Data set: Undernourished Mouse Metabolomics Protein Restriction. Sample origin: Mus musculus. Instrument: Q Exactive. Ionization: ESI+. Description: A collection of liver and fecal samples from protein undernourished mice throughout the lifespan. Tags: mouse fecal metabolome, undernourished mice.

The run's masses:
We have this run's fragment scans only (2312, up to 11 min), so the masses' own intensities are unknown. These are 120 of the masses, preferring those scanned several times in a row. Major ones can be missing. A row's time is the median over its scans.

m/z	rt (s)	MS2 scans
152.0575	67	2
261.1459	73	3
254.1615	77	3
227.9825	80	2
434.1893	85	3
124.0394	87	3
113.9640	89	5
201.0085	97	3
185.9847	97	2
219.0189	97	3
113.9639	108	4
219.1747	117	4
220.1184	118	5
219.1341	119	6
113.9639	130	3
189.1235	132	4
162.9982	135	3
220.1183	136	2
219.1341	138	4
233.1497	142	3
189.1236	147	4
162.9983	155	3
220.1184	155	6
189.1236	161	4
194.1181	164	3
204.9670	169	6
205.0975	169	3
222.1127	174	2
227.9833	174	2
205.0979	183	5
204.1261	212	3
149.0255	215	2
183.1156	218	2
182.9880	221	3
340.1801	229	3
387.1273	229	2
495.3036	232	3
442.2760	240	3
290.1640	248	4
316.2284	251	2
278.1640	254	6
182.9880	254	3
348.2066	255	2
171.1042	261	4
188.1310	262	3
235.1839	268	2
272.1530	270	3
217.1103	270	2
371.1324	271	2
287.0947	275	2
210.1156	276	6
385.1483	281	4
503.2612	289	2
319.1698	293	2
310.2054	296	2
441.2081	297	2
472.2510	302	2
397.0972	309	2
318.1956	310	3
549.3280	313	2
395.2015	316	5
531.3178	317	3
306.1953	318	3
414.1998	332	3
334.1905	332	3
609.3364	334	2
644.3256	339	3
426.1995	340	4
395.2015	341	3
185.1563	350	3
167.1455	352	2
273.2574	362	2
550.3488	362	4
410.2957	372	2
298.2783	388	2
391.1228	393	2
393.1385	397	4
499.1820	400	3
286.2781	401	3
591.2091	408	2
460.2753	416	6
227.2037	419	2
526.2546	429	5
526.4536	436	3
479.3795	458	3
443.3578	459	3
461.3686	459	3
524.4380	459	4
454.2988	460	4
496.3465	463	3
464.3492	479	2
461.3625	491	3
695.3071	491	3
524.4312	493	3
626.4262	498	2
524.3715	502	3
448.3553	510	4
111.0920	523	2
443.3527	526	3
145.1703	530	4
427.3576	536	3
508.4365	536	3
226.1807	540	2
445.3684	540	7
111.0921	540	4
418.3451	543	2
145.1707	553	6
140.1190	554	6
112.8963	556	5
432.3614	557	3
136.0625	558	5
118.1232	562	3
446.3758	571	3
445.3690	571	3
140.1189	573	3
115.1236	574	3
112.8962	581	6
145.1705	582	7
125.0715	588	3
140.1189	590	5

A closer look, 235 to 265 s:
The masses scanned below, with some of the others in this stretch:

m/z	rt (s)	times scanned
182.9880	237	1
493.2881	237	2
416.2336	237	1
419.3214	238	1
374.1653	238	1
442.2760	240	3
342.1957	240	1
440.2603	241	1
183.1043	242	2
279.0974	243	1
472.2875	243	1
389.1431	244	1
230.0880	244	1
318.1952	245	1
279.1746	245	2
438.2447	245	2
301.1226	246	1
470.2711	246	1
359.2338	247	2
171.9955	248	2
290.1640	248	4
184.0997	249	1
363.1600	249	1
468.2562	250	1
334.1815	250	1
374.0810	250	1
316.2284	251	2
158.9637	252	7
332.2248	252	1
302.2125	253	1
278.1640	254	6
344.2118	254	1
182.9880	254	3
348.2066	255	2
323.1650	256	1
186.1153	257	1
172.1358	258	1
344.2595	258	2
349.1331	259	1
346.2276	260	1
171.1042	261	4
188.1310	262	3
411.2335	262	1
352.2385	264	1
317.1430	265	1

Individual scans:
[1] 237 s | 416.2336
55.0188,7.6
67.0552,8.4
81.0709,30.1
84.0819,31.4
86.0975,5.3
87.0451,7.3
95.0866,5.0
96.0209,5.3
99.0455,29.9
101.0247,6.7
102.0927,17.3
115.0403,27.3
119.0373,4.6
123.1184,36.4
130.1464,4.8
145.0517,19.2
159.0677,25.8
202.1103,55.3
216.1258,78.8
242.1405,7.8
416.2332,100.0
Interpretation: Likely formula C20H33NO8 ([M+H]+, ion C20H34NO8+). A better scan would help confirm this.

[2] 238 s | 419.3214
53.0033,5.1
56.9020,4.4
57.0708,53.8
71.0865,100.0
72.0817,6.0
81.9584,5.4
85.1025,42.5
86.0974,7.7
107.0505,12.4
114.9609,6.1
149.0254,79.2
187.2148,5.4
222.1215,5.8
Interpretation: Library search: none. Formula: undetermined. By mass alone: 86.0974 C5H12N+, 85.1025 C6H13+, 72.0817 C4H10N+, 71.0865 C5H11+, 57.0708 C4H9+.

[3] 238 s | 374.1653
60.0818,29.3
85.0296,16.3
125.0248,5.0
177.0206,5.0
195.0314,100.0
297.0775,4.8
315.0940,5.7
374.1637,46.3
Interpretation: Tentative composition C15H29NNaO6S+. This ion alone may not settle the call.

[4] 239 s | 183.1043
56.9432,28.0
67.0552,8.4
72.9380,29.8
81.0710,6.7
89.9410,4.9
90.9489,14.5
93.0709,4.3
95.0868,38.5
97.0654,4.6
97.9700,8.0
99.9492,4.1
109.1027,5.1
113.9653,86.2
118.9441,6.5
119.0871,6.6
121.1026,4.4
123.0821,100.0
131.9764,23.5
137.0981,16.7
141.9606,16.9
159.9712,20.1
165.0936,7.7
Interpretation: Tentative composition C10H15O3+. A better scan would help confirm this. Some main peaks are unassigned, so the spectrum may be mixed.

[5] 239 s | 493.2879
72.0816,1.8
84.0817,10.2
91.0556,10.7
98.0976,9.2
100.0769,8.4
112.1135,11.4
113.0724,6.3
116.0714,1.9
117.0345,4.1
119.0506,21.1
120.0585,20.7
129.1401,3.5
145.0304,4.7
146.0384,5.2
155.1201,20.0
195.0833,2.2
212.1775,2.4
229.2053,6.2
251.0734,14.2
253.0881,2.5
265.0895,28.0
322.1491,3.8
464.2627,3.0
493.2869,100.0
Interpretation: Likely formula C28H36N4O4 ([M+H]+, ion C28H37N4O4+). A better scan would help confirm this.
Candidates for C28H36N4O4 [M+H]+, with the chance of each:
- O=C1C2c3cc(ccc3OC2c2ccc(O)cc2)C2CC(O)=NCCCN1CCCCNCCCN2 (0.27)
- O=C1CC2NCCCCNCCCN(CCCN1)C(=O)C1c3cc2ccc3OC1c1ccc(O)cc1 (0.06)
- O=C1CC2NCCCNCCCCN(CCCN1)C(=O)C=Cc1ccc(O)c(c1)Oc1ccc2cc1 (0.06)
- O=C1CC2NCCCNCCCCN(CCCN1)C(=O)C1c3c(cccc32)OC1c1ccc(O)cc1 (0.05)
- other (0.56)

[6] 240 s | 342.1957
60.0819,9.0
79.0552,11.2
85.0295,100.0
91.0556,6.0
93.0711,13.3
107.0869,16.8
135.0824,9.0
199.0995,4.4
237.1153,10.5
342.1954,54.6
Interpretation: Tentative composition C17H28NO6+. A better scan would help confirm this.
Candidates for C17H27NO6 [M+H]+, with the chance of each:
- C=C(CCCCC(=O)O)C(=C)C(=O)OC(CC(=O)[O-])C[N+](C)(C)C (0.10)
- other (0.90)

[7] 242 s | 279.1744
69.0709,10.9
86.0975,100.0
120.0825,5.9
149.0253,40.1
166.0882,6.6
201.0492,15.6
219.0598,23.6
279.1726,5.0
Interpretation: [M+H]+ of C15H22N2O3; a weak lead is H-Ile-Phe, CCC(C)C(N)C(=O)NC(Cc1ccccc1)C(=O)O or something close to it. Likely class: Carboxylic acids and derivatives. A better scan would help confirm this.
Candidates for C15H22N2O3 [M+H]+, with the chance of each:
- H-Ile-Phe, CCC(C)C(N)C(=O)NC(Cc1ccccc1)C(=O)O (0.26)
- H-Leu-Phe-OH, CC(C)CC(N)C(=O)NC(Cc1ccccc1)C(=O)O (0.16)
- other (0.58)

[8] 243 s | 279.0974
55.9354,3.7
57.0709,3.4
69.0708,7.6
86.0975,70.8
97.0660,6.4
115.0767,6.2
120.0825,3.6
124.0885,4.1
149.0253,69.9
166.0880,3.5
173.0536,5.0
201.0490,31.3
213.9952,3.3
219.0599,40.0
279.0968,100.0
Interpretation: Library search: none. Formula: undetermined. Neutral losses: C6H6 to 201.0490. By mass alone: 86.0975 C5H12N+, 69.0708 C5H9+. Possible markers: 86.0975 (leucine or isoleucine immonium).

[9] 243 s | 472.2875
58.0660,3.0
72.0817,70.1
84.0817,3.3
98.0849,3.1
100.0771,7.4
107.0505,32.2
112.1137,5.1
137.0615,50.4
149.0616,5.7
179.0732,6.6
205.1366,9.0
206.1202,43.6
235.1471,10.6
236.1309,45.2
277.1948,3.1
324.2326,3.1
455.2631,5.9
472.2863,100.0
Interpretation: Likely formula C26H37N3O5 ([M+H]+, ion C26H38N3O5+). A better scan would help confirm this.
Candidates for C26H37N3O5 [M+H]+, with the chance of each:
- COc1cc(CCC(=O)NCCCN(CCCCN)C(=O)CCc2ccc(O)cc2)ccc1O (in silico) (0.10)
- COc1cc(CCC(=O)N(CCCCN)CCCNC(=O)CCc2ccc(O)cc2)ccc1O (in silico) (0.04)
- other (0.86)

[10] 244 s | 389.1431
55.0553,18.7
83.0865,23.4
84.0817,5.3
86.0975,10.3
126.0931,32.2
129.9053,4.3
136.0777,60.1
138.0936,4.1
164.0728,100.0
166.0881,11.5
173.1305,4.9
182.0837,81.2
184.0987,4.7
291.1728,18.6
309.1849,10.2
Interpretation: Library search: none. Formula: undetermined. Neutral losses: SO3 to 309.1849. By mass alone: 126.0931 C7H12NO+, 86.0975 C5H12N+, 84.0817 C5H10N+, 83.0865 C6H11+, 55.0553 C4H7+.

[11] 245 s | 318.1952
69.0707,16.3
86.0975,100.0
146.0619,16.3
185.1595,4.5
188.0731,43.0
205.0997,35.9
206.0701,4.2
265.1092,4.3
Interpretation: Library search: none. Formula: undetermined. By mass alone: 86.0975 C5H12N+, 69.0707 C5H9+. Possible markers: 86.0975 (leucine or isoleucine immonium).

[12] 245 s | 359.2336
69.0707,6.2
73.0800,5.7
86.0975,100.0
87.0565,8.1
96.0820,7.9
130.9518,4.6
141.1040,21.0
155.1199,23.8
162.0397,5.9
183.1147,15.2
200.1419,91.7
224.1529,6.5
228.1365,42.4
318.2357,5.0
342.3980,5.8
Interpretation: Likely formula C16H30N4O5 ([M+H]+, ion C16H31N4O5+). A better scan would help confirm this.
Candidates for C16H30N4O5 [M+H]+, with the chance of each:
- Leu-Asn-Ile, CCC(C)C(NC(=O)C(CC(N)=O)NC(=O)C(N)CC(C)C)C(=O)O (0.13)
- Ile-Asn-Ile, CCC(C)C(N)C(=O)NC(CC(N)=O)C(=O)NC(C(=O)O)C(C)CC (0.08)
- Ile-Asn-Leu, CCC(C)C(N)C(=O)NC(CC(N)=O)C(=O)NC(CC(C)C)C(=O)O (0.05)
- Leu-Asn-Leu, CC(C)CC(N)C(=O)NC(CC(N)=O)C(=O)NC(CC(C)C)C(=O)O (0.04)
- other (0.70)

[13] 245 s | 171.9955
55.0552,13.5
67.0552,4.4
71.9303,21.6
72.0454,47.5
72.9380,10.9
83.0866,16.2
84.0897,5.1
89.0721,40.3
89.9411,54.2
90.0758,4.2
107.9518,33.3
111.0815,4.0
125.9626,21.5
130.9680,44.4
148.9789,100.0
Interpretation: Likely inorganic or metal-containing ion.

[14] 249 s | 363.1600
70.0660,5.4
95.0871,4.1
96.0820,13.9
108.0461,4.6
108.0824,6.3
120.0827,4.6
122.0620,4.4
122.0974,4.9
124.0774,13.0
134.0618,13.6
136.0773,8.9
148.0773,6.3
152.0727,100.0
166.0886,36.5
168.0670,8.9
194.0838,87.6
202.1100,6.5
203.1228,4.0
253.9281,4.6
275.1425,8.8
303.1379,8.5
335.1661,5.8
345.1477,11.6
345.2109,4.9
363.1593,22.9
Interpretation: Likely formula C18H22N2O6 ([M+H]+, ion C18H23N2O6+).

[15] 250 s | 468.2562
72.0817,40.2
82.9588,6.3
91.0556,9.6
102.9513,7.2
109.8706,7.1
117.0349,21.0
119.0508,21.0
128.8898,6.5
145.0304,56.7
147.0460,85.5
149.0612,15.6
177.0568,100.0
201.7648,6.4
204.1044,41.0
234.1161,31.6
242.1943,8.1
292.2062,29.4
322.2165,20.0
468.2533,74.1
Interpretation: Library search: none. Ranked ion formulas (unconfirmed): C28H38NO3S+ 0.11. By mass alone: 72.0817 C4H10N+.

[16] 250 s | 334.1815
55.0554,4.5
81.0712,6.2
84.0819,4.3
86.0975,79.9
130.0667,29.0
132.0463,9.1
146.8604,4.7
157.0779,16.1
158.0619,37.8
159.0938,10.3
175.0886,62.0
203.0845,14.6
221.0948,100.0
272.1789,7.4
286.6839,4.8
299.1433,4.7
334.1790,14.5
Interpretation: Likely formula C14H27N3O4S ([M+H]+, ion C14H28N3O4S+). A better scan would help confirm this.
Candidates for C14H27N3O4S [M+H]+, with the chance of each:
- Met-Ala-Leu, CSCCC(N)C(=O)NC(C)C(=O)NC(CC(C)C)C(=O)O (0.16)
- Met-Ala-Ile, CCC(C)C(NC(=O)C(C)NC(=O)C(N)CCSC)C(=O)O (0.03)
- other (0.81)

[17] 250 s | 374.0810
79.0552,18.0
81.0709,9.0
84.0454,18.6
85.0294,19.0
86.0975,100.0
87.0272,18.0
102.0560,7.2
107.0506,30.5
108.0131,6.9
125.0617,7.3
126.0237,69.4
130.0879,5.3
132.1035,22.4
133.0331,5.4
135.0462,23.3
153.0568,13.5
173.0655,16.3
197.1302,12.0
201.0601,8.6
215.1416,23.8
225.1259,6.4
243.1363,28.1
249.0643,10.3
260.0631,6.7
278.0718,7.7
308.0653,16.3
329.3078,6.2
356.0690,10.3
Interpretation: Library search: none. Formula: undetermined. Neutral losses: H2O to 356.0690. By mass alone: 86.0975 C5H12N+, 85.0294 C4H5O2+, 84.0454 C4H6NO+, 81.0709 C6H9+, 79.0552 C6H7+. Possible markers: 86.0975 (leucine or isoleucine immonium), 84.0454 (glutamate or glutamine fragment).

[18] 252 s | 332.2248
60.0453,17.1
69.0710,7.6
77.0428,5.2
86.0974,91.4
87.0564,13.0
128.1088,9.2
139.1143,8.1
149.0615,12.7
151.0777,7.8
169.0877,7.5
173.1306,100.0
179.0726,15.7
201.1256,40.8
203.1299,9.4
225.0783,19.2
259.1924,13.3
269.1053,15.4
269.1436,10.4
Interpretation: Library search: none. Ranked ion formulas (unconfirmed): C20H30NO3+ 0.39. By mass alone: 128.1088 C7H14NO+, 87.0564 C3H7N2O+, 86.0974 C5H12N+, 69.0710 C5H9+, 60.0453 C2H6NO+. Possible markers: 86.0974 (leucine or isoleucine immonium).

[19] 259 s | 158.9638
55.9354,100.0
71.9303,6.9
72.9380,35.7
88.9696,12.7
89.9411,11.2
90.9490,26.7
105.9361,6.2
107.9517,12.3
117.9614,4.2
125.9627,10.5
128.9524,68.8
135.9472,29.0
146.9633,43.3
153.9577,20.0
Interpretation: Likely salt cluster ion.

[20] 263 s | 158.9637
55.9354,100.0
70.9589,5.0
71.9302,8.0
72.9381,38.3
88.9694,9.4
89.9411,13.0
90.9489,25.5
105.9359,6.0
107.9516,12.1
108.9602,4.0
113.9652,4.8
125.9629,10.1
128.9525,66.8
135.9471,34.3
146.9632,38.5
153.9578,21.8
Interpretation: Likely salt cluster ion.

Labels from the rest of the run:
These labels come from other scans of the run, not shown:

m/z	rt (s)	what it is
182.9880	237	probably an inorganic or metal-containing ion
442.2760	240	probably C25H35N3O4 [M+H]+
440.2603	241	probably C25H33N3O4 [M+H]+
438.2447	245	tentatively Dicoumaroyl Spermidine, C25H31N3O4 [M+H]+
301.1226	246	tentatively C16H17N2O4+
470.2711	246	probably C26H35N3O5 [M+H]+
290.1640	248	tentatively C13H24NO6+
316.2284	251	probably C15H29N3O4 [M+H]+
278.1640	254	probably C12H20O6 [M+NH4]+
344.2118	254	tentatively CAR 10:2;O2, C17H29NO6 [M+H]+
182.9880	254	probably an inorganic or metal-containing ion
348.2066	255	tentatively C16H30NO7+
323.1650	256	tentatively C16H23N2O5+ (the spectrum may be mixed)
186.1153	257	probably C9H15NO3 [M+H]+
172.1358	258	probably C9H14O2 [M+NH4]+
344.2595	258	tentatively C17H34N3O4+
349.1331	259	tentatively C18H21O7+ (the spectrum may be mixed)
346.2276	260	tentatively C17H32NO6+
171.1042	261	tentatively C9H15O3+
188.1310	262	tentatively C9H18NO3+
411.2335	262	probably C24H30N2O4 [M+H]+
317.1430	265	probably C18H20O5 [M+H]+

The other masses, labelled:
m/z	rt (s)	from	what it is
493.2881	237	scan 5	probably C28H36N4O4 [M+H]+
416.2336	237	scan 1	probably C20H33NO8 [M+H]+
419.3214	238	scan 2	unlabelled
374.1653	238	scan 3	tentatively C15H29NNaO6S+
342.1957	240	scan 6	tentatively C17H28NO6+
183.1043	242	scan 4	tentatively C10H15O3+ (the spectrum may be mixed)
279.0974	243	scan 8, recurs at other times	unlabelled (perhaps background, or a peak's tail)
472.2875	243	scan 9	probably C26H37N3O5 [M+H]+
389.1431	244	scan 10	unlabelled
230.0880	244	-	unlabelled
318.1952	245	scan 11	unlabelled
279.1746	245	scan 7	tentatively H-Ile-Phe or an isomer, C15H22N2O3 [M+H]+
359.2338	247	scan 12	probably C16H30N4O5 [M+H]+
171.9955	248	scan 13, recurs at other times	probably an inorganic or metal-containing ion (perhaps background, or a peak's tail)
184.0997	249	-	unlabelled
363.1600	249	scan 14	probably C18H22N2O6 [M+H]+
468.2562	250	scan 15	unlabelled
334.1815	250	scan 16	probably C14H27N3O4S [M+H]+
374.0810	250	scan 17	unlabelled
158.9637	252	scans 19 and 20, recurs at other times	probably a salt cluster ion (perhaps background, or a peak's tail)
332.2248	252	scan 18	unlabelled
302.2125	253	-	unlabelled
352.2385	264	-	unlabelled